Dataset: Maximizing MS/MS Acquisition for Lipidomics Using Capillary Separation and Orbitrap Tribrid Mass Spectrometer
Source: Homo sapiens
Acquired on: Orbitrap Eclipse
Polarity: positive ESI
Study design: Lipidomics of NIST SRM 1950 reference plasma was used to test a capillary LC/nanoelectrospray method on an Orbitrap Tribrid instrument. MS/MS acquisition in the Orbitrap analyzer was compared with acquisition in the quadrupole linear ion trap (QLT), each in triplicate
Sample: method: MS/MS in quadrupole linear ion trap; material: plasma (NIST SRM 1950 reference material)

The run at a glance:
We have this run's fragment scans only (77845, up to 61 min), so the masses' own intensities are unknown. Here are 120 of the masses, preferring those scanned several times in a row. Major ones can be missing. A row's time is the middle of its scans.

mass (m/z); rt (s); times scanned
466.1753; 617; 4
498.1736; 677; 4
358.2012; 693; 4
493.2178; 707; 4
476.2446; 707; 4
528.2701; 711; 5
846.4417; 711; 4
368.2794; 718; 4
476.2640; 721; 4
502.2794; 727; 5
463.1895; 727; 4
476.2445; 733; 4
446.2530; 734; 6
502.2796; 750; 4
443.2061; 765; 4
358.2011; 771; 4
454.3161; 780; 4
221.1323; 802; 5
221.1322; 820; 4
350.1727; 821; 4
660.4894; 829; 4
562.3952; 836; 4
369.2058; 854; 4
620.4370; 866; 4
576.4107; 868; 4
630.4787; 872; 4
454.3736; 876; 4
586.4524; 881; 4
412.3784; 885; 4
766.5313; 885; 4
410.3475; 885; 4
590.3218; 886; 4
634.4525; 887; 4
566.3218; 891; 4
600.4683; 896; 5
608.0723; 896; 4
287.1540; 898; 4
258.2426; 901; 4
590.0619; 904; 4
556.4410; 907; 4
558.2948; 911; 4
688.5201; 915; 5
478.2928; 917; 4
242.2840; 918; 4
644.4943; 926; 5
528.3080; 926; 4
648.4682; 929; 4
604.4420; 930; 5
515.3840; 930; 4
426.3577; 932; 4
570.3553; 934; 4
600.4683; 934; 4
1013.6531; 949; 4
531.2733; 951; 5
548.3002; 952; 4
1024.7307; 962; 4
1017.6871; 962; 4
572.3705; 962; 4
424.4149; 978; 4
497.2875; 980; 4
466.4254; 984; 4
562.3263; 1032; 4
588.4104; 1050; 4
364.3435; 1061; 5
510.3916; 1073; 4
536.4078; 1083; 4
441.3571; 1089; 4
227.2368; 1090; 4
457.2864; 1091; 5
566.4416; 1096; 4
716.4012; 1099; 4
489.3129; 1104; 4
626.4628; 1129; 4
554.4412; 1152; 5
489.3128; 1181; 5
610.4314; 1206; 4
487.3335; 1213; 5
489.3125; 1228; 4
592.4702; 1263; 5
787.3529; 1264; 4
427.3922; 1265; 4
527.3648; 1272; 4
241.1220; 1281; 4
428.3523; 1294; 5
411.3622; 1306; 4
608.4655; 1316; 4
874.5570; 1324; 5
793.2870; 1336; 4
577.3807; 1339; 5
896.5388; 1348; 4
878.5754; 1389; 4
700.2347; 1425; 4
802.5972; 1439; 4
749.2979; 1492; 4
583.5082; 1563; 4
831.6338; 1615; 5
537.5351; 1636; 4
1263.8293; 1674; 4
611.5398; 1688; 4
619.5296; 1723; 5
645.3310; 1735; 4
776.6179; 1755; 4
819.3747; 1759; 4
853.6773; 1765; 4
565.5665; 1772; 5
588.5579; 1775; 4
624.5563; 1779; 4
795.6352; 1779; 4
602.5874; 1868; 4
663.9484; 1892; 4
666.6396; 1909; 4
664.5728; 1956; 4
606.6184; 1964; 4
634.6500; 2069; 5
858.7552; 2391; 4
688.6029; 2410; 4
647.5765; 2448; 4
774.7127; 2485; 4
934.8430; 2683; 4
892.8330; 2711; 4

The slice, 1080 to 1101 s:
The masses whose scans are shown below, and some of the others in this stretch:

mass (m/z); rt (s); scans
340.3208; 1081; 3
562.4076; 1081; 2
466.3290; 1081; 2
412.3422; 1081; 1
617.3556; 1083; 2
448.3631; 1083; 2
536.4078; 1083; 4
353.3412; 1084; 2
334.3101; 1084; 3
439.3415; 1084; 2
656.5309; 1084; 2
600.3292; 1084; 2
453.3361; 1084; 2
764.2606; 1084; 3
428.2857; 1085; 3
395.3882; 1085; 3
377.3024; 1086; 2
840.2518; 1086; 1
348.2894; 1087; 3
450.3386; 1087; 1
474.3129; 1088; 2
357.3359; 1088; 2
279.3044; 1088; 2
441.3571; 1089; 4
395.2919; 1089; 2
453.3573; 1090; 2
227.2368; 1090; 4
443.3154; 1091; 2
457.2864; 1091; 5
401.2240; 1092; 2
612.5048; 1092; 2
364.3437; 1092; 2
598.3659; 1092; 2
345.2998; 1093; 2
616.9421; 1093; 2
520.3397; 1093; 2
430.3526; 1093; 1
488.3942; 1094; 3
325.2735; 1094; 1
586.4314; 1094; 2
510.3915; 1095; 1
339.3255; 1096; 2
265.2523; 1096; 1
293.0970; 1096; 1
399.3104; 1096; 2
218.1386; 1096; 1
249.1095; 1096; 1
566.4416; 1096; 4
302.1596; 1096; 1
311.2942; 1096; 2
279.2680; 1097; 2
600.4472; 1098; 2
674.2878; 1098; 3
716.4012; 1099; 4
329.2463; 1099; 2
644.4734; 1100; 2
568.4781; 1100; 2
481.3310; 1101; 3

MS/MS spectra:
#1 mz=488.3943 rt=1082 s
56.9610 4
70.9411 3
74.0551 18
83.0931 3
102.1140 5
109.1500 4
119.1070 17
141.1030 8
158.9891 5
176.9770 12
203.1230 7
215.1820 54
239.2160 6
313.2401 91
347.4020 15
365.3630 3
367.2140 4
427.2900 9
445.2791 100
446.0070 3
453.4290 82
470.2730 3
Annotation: Ion formula C27H54NO6+; adduct and structure open. A better scan would help confirm this. Some main peaks are unassigned, so the spectrum may be mixed.

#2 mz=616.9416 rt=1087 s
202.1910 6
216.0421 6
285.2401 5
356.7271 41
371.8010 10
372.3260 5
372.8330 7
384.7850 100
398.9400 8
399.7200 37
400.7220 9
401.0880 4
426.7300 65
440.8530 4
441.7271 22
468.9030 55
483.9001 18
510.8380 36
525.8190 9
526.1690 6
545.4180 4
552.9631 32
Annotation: Reads as inorganic or metal-containing ion. Estimated probability 0.65.

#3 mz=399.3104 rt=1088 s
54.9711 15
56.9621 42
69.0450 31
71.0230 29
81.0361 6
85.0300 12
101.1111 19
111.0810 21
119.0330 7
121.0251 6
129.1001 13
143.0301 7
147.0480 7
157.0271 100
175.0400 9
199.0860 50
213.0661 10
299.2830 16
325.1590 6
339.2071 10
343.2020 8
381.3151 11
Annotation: Unknown.

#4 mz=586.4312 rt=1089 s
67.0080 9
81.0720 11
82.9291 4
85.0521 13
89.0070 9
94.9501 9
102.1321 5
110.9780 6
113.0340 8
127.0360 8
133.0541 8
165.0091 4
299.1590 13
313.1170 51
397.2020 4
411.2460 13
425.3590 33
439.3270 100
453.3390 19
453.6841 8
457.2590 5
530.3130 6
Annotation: Best ion formula, uncertain: C32H60NO8+. A better scan would help confirm this.

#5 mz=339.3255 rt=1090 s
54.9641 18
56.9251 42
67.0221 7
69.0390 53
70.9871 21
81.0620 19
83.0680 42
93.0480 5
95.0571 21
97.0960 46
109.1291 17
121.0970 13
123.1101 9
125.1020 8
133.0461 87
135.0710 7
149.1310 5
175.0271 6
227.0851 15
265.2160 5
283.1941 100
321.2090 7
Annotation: Ion formula C22H43O2+; adduct and structure open. A better scan would help confirm this. Some main peaks are unassigned, so the spectrum may be mixed.

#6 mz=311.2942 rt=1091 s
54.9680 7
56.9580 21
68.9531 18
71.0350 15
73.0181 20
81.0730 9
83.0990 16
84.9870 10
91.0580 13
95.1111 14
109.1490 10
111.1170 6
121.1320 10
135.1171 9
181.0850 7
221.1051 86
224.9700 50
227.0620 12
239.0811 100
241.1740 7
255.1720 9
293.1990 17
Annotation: Best ion formula, uncertain: C20H39O2+. Some main peaks are unassigned, so the spectrum may be mixed.

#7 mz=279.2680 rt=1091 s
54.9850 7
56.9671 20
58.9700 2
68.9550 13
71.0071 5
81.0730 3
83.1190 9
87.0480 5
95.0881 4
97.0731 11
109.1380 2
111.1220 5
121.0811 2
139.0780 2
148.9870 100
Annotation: Best ion formula, uncertain: C19H35O+. This spectrum alone may not be enough to confirm it. Some main peaks are unassigned, so the spectrum may be mixed.

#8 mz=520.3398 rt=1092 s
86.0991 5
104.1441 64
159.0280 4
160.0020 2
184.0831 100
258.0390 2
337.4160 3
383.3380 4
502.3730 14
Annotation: Ion formula C26H51NO7P+; adduct and structure open. A better scan would help confirm this.

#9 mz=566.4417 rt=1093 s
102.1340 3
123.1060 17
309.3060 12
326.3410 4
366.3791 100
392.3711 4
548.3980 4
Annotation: Best ion formula, uncertain: C33H60NO6+. A better scan would help confirm this.

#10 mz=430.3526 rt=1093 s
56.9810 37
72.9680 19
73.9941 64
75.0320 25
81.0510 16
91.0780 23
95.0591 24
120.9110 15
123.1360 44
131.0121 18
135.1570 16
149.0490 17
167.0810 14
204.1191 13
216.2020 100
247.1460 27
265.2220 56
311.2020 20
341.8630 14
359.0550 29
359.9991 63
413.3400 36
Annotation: Best ion formula, uncertain: C24H48NO5+. This ion alone may not settle the call. Some main peaks are unassigned, so the spectrum may be mixed.

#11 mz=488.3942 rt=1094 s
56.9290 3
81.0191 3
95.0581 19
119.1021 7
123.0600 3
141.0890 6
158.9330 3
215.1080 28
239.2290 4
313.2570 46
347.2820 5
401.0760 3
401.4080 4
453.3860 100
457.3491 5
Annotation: Ion formula C27H54NO6+; adduct and structure open. A better scan would help confirm this.

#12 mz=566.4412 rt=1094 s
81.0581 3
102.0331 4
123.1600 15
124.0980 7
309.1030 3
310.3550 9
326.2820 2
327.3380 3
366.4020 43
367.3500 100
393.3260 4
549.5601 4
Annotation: Best ion formula, uncertain: C33H60NO6+. A better scan would help confirm this. Some main peaks are unassigned, so the spectrum may be mixed.

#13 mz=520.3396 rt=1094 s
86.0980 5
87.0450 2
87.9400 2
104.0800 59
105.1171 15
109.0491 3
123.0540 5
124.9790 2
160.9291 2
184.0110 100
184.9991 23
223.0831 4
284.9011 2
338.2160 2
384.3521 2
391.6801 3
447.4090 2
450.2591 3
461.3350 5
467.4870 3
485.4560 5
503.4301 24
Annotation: Best ion formula, uncertain: C26H51NO7P+. A better scan would help confirm this. Some main peaks are unassigned, so the spectrum may be mixed.

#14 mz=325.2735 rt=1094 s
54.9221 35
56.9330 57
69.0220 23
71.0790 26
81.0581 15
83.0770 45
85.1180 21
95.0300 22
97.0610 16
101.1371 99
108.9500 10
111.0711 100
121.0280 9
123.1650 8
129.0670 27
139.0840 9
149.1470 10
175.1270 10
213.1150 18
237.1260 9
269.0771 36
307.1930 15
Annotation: Unassigned.

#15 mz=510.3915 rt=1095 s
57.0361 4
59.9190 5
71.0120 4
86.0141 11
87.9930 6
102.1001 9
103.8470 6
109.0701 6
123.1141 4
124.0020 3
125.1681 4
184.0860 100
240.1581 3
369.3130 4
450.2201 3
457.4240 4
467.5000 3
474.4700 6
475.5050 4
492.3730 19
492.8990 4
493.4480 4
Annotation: Best ion formula, uncertain: C26H57NO6P+. Estimated probability 0.89. Likely class: Glycerophospholipids. A better scan would help confirm this.

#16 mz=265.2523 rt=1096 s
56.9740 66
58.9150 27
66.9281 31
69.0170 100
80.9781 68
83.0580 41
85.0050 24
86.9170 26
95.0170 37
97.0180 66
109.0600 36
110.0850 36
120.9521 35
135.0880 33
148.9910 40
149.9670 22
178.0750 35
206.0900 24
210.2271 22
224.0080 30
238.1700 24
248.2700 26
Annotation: Ion formula C18H33O+; adduct and structure open. Possibly formed in the source. Some main peaks are unassigned, so the spectrum may be mixed.

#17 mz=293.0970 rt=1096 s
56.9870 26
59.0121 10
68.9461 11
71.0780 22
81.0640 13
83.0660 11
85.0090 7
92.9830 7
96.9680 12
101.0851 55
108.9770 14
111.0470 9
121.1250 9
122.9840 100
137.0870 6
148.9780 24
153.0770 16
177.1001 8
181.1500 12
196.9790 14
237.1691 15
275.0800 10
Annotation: Unassigned.

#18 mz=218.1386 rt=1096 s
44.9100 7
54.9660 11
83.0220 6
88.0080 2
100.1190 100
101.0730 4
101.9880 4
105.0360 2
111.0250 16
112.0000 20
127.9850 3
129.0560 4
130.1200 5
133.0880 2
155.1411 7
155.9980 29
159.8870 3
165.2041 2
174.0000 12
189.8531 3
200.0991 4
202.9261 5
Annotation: Best ion formula, uncertain: C10H20NO4+. Some main peaks are unassigned, so the spectrum may be mixed.

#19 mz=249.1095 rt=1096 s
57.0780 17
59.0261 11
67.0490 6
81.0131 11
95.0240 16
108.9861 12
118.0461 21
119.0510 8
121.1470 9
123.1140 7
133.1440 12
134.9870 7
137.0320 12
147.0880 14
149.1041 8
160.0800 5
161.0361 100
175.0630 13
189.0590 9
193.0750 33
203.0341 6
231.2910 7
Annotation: Ion formula C12H18NaO4+; adduct and structure open. This ion alone may not settle the call. Some main peaks are unassigned, so the spectrum may be mixed.

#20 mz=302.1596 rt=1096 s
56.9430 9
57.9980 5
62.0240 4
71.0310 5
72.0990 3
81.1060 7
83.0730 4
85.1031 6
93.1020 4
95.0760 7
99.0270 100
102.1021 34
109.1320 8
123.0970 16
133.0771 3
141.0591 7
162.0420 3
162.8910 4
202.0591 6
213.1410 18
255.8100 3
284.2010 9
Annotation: Best ion formula, uncertain: C14H24NO6+. A better scan would help confirm this.

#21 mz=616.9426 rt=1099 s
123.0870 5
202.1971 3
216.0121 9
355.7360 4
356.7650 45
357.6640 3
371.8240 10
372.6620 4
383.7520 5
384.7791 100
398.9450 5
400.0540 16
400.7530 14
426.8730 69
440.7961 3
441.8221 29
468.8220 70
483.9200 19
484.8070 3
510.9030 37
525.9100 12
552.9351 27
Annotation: Reads as inorganic or metal-containing ion. Estimated probability 0.65.

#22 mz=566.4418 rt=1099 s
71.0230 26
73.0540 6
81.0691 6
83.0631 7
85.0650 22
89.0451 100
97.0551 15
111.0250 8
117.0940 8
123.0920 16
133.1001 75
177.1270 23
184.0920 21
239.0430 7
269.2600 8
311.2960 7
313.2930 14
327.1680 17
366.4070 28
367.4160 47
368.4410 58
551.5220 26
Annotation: Best ion formula, uncertain: C33H60NO6+.

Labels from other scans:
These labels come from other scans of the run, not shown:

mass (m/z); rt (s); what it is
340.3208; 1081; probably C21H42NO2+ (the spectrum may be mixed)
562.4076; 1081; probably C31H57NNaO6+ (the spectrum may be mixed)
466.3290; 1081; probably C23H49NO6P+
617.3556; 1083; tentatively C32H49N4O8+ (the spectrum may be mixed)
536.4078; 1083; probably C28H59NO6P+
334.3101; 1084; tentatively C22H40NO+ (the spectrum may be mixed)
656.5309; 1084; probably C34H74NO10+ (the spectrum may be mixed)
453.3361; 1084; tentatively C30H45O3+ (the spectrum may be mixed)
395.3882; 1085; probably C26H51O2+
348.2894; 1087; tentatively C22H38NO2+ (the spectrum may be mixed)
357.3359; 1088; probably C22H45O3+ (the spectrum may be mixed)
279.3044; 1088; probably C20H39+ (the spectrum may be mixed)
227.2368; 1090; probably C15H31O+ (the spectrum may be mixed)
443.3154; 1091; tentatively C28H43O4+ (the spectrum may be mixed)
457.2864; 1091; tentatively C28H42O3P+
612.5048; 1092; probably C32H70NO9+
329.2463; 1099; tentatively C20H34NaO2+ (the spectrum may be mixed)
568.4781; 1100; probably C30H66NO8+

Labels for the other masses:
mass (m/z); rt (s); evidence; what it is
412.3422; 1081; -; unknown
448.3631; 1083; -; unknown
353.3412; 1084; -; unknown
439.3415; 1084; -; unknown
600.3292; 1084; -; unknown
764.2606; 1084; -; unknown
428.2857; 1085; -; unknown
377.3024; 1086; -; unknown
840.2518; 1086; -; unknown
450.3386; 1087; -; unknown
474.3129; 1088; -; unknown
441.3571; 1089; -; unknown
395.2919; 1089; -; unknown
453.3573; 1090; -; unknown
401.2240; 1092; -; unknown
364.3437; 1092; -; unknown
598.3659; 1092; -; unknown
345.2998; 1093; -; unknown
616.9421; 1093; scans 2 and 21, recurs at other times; probably an inorganic or metal-containing ion (perhaps background, or a peak's tail)
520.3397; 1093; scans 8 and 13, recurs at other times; probably C26H51NO7P+ (perhaps background, or a peak's tail)
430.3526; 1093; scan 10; tentatively C24H48NO5+ (the spectrum may be mixed)
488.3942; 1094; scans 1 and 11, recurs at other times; probably C27H54NO6+ (the spectrum may be mixed) (perhaps background, or a peak's tail)
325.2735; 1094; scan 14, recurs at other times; unknown (perhaps background, or a peak's tail)
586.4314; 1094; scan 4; tentatively C32H60NO8+
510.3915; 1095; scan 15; tentatively C26H57NO6P+
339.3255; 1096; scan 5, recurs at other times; probably C22H43O2+ (the spectrum may be mixed) (perhaps background, or a peak's tail)
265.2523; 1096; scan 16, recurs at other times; probably C18H33O+ (the spectrum may be mixed) (perhaps background, or a peak's tail)
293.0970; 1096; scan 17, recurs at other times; unknown (perhaps background, or a peak's tail)
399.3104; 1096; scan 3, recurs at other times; unknown (perhaps background, or a peak's tail)
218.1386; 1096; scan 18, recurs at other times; tentatively C10H20NO4+ (the spectrum may be mixed) (perhaps background, or a peak's tail)
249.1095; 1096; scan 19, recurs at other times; probably C12H18NaO4+ (the spectrum may be mixed) (perhaps background, or a peak's tail)
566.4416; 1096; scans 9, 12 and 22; tentatively C33H60NO6+
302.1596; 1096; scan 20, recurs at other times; tentatively C14H24NO6+ (perhaps background, or a peak's tail)
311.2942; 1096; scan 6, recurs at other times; tentatively C20H39O2+ (the spectrum may be mixed) (perhaps background, or a peak's tail)
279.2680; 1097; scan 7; tentatively C19H35O+ (the spectrum may be mixed)
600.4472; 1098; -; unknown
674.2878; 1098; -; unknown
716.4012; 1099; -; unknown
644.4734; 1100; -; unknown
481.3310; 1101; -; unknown